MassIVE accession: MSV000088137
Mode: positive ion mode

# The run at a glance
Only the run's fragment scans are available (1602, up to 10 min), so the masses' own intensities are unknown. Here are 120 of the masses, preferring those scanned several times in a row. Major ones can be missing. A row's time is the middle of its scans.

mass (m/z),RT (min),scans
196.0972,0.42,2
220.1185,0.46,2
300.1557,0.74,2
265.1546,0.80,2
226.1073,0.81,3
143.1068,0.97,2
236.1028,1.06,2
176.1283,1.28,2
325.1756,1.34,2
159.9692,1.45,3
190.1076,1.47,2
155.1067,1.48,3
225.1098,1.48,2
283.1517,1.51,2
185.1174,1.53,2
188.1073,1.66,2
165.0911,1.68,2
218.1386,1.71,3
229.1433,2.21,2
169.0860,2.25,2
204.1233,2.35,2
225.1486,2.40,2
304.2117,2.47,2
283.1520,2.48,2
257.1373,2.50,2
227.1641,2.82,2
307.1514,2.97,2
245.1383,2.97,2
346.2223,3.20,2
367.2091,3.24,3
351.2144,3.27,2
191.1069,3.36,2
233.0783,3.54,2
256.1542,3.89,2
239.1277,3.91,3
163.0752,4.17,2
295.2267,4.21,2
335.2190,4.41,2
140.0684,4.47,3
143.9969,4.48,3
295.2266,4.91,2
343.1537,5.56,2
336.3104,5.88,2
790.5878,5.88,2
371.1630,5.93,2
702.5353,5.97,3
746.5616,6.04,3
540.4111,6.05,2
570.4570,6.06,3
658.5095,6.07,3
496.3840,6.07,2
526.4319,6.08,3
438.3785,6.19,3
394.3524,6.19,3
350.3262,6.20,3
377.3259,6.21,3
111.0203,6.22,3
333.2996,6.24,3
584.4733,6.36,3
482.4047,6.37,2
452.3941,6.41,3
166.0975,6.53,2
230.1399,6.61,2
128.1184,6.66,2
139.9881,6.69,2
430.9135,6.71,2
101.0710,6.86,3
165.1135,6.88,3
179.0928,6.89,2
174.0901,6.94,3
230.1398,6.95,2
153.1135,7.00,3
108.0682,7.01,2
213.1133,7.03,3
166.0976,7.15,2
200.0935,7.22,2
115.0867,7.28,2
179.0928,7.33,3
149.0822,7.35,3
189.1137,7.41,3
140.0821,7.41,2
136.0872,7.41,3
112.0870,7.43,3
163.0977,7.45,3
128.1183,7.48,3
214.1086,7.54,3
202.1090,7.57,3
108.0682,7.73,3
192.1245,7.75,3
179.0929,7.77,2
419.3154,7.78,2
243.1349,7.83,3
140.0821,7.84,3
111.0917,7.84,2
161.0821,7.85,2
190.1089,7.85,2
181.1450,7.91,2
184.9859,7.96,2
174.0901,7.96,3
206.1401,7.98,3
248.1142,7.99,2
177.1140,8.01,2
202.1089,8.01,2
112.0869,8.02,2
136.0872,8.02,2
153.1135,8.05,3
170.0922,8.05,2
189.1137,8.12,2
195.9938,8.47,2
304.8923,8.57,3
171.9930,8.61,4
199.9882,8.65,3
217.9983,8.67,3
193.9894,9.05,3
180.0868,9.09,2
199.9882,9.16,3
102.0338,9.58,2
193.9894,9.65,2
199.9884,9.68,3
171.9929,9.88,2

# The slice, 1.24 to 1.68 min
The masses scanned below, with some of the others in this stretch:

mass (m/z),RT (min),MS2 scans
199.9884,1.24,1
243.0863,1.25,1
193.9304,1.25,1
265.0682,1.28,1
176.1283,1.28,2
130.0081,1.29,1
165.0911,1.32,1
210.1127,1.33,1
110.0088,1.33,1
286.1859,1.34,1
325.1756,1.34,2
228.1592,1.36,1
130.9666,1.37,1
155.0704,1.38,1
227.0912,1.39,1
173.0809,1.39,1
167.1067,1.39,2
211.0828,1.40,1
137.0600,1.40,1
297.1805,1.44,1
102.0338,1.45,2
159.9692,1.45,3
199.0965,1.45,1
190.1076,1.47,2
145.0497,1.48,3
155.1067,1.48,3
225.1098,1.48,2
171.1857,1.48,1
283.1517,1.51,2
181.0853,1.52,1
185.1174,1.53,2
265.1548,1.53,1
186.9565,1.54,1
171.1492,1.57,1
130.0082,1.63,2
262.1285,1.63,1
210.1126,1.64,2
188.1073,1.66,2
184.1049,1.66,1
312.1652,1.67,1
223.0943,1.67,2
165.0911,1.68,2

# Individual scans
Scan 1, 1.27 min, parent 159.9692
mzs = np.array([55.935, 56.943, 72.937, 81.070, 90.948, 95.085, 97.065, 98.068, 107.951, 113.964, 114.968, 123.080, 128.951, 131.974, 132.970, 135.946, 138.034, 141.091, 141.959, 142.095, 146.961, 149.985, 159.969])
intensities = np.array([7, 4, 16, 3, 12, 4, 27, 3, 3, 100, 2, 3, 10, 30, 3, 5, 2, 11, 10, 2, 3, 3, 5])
Reads as inorganic or metal-containing ion.

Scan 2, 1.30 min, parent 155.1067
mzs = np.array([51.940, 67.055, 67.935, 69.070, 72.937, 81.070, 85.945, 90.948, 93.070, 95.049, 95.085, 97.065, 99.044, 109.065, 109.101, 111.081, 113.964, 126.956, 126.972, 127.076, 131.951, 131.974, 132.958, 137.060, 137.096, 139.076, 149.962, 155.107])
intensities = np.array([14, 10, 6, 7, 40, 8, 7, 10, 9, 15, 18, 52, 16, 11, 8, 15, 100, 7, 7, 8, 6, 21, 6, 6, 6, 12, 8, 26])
C9H15O2+; most likely C9H14O2 as [M+H]+. No structure assigned.

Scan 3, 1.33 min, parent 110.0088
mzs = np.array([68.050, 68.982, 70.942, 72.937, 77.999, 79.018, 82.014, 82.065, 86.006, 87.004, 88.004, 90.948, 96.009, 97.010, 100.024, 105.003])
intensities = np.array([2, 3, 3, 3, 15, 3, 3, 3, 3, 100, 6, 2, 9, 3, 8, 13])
Reads as magnesium adduct ion (MgC3H4NO2+).

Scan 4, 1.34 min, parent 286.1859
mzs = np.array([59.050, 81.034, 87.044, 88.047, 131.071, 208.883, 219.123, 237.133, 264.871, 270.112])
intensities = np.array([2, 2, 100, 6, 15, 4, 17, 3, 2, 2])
C11H28NO7+; most likely C11H24O7 as [M+NH4]+. No structure assigned.
Annotated peaks:
219.123: C10H19O5+
131.071: C6H11O3+
87.044: C4H7O2+
Possible structures for C11H24O7 [M+NH4]+ (probability):
COC(O)COCCOCCOCCOCCO: 0.15
none of these: 0.85

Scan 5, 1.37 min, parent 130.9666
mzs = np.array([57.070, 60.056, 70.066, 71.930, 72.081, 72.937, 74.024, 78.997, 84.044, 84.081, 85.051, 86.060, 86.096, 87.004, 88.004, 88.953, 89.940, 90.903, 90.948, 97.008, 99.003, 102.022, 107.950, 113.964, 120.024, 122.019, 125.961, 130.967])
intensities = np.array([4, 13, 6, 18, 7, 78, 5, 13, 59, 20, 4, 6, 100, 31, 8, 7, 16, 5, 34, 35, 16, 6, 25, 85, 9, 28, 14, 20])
Reads as iron adduct ion (FeC2H5NO2+).

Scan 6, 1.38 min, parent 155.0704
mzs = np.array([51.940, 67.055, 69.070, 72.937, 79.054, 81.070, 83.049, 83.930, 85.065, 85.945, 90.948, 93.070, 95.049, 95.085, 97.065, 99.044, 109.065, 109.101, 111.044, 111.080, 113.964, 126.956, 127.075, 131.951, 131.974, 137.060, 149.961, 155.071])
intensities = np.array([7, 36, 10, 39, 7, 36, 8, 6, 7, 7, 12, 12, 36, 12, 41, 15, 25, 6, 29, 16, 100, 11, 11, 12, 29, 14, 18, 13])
The ion is C8H11O3+.
Annotated peaks:
155.071: precursor
137.060: C8H9O2+
127.075: C7H11O2+
111.080: C7H11O+
111.044: C6H7O2+
109.065: C7H9O+
99.044: C5H7O2+
97.065: C6H9O+
95.049: C6H7O+
93.070: C7H9+
85.065: C5H9O+
83.049: C5H7O+
81.070: C6H9+
79.054: C6H7+
69.070: C5H9+
67.055: C5H7+

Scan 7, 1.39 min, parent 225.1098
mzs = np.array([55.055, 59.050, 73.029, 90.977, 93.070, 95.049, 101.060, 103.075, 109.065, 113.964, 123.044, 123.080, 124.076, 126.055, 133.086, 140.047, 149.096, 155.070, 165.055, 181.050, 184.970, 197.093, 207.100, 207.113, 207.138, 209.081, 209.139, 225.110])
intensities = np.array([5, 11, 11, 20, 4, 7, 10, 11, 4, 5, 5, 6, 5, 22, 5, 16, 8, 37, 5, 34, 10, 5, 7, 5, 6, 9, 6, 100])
Ion formula probably C10H18NaO4+. This scan alone may not settle the call.

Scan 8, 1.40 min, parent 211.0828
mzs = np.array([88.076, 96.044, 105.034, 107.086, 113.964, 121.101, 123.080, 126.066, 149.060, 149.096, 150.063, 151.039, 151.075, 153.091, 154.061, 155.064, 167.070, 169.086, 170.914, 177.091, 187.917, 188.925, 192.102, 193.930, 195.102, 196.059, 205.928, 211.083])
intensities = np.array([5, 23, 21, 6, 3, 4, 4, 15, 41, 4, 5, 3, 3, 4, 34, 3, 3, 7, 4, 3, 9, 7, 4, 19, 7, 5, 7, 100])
C8H11N4O3+; most likely C8H10N4O3 as [M+H]+. No structure assigned.

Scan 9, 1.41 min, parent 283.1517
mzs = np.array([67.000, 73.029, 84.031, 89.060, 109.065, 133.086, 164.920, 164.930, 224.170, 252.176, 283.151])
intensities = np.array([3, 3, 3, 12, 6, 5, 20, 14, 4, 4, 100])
Small ions: 133.086 C6H13O3+, 89.060 C4H9O2+, 73.029 C3H5O2+. Often a marker: 133.086 (polyethylene glycol unit), 89.060 (polyethylene glycol unit); isomers are possible. No formula scored well. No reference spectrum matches.

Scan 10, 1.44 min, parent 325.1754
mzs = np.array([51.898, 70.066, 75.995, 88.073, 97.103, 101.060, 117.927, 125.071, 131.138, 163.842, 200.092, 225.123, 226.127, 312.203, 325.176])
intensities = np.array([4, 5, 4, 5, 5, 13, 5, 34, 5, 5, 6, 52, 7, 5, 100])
C16H25N2O5+; most likely C16H24N2O5 as [M+H]+. No structure assigned. This scan alone may not settle the call.
Annotated peaks:
325.176: precursor
225.123: C11H17N2O3+
200.092: C9H14NO4+
125.071: C6H9N2O+
101.060: C5H9O2+
70.066: C4H8N+

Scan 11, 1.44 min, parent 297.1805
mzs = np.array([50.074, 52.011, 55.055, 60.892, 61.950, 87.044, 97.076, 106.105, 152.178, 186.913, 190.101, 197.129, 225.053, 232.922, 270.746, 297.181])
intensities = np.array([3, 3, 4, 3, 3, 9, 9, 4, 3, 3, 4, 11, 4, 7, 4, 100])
Ion formula probably C15H25N2O4+.

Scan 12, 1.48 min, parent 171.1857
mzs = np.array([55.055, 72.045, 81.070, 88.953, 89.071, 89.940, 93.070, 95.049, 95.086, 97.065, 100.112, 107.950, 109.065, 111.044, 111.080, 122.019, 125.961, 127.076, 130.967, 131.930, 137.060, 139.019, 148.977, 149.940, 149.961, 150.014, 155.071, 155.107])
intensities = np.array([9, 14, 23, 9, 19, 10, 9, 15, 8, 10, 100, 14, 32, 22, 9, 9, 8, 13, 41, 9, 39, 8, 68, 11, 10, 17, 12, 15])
The ion is C10H23N2+. This scan alone may not settle the call. Some main peaks are unassigned, so the spectrum may be mixed.

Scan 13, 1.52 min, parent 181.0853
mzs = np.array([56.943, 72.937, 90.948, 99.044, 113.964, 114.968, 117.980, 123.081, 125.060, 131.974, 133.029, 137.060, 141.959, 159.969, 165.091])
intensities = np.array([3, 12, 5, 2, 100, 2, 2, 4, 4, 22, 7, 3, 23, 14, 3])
Reads as inorganic or metal-containing ion.

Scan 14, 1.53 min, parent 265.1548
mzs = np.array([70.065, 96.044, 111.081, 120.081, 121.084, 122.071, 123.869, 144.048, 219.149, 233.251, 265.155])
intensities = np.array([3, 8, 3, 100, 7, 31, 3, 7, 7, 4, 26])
Likely Phenylalanylvaline, CC(C)C(NC(=O)C(N)Cc1ccccc1)C(=O)O or a close isomer (C14H20N2O3, [M+H]+). Class: Carboxylic acids and derivatives.
Annotated peaks:
265.155: precursor
219.149: C13H19N2O+
120.081: C8H10N+
96.044: C5H6NO+

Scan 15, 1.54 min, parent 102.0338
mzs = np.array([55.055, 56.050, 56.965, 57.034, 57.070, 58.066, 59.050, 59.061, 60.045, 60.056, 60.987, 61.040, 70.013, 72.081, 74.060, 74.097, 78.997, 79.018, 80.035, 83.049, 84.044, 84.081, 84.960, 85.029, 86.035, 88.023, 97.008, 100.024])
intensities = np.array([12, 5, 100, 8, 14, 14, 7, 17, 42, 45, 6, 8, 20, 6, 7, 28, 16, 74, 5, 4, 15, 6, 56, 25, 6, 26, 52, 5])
No formula scored well. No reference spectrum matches.

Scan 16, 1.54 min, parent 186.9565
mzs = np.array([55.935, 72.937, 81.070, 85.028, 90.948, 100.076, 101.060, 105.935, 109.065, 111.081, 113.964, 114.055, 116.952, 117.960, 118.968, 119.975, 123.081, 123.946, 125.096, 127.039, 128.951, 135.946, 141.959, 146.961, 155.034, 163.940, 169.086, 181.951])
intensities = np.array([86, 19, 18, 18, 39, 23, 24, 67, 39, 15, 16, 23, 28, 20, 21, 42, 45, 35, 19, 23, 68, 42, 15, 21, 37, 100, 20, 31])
Reads as iron adduct ion (FeC4H5NO4+).

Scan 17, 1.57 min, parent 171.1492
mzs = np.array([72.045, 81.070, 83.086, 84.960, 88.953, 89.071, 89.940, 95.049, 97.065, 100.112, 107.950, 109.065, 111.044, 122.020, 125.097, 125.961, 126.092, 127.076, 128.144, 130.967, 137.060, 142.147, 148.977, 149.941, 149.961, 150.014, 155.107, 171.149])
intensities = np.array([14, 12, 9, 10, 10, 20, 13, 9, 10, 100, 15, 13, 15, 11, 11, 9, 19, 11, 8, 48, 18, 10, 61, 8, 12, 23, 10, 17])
Ion formula probably C9H19N2O+. Some main peaks are unassigned, so the spectrum may be mixed.

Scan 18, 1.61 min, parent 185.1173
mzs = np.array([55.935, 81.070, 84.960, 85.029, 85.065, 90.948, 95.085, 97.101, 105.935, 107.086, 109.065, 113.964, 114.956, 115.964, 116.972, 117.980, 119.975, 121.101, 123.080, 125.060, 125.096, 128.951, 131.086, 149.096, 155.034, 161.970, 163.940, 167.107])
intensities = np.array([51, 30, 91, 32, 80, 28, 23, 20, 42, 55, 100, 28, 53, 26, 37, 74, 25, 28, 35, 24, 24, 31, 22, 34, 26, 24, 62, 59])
C10H17O3+; most likely C10H16O3 as [M+H]+. No structure assigned. Some main peaks are unassigned, so the spectrum may be mixed.

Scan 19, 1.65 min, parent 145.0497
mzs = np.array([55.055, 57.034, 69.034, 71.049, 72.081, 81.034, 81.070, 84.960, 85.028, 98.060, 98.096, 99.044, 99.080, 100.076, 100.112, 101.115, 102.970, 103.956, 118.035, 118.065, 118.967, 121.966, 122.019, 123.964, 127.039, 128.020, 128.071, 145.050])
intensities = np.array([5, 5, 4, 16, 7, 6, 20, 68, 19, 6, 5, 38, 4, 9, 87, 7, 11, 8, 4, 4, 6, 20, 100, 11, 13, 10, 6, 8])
The ion is C6H9O4+. Some main peaks are unassigned, so the spectrum may be mixed.

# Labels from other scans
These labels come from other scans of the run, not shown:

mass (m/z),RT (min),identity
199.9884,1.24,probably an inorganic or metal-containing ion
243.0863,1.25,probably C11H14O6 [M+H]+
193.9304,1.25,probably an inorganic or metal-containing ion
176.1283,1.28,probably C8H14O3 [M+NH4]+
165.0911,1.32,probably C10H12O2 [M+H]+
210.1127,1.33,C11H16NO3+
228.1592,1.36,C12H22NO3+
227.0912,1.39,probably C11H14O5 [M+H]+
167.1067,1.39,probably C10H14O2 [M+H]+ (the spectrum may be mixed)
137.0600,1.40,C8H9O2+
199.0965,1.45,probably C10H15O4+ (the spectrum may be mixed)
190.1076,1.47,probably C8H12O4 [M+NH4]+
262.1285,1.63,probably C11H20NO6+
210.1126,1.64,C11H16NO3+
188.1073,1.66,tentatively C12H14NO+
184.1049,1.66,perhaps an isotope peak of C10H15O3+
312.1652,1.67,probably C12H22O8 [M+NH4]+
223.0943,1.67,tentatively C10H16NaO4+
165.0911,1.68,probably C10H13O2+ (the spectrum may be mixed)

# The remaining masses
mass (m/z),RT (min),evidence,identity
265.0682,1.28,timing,probably [M+Na]+ of the molecule that gives 243.0863 (C11H14O6)
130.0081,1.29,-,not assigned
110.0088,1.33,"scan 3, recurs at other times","probably a magnesium adduct ion (perhaps background, or a peak's tail)"
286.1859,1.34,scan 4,probably C11H24O7 [M+NH4]+
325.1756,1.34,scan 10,probably C16H24N2O5 [M+H]+
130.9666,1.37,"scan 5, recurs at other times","probably an iron adduct ion (perhaps background, or a peak's tail)"
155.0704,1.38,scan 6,C8H11O3+
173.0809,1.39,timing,probably [M+H]+ of the molecule that gives 190.1076 (C8H12O4)
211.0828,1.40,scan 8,probably C8H10N4O3 [M+H]+
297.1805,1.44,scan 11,tentatively C15H25N2O4+
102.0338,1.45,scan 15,not assigned
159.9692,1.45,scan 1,probably an inorganic or metal-containing ion
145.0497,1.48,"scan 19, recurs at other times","probably C6H9O4+ (the spectrum may be mixed) (perhaps background, or a peak's tail)"
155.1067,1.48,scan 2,probably C9H14O2 [M+H]+
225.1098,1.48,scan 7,tentatively C10H18NaO4+
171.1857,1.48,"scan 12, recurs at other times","probably C10H23N2+ (the spectrum may be mixed) (perhaps background, or a peak's tail)"
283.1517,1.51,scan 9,not assigned
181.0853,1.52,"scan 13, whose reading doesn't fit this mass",not assigned
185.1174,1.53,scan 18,probably C10H16O3 [M+H]+ (the spectrum may be mixed)
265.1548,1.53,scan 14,"likely Phenylalanylvaline or an isomer, C14H20N2O3 [M+H]+"
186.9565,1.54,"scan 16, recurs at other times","probably an iron adduct ion (perhaps background, or a peak's tail)"
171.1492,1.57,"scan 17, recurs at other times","tentatively C9H19N2O+ (the spectrum may be mixed) (perhaps background, or a peak's tail)"
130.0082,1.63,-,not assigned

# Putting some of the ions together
- At 1.25 min, 2 masses probably come from one molecule, C11H14O6: 243.0863 [M+H]+ and 265.0682 [M+Na]+.
- At 1.47 min, 2 masses probably come from one molecule, C8H12O4: 190.1076 [M+NH4]+ and 173.0809 [M+H]+.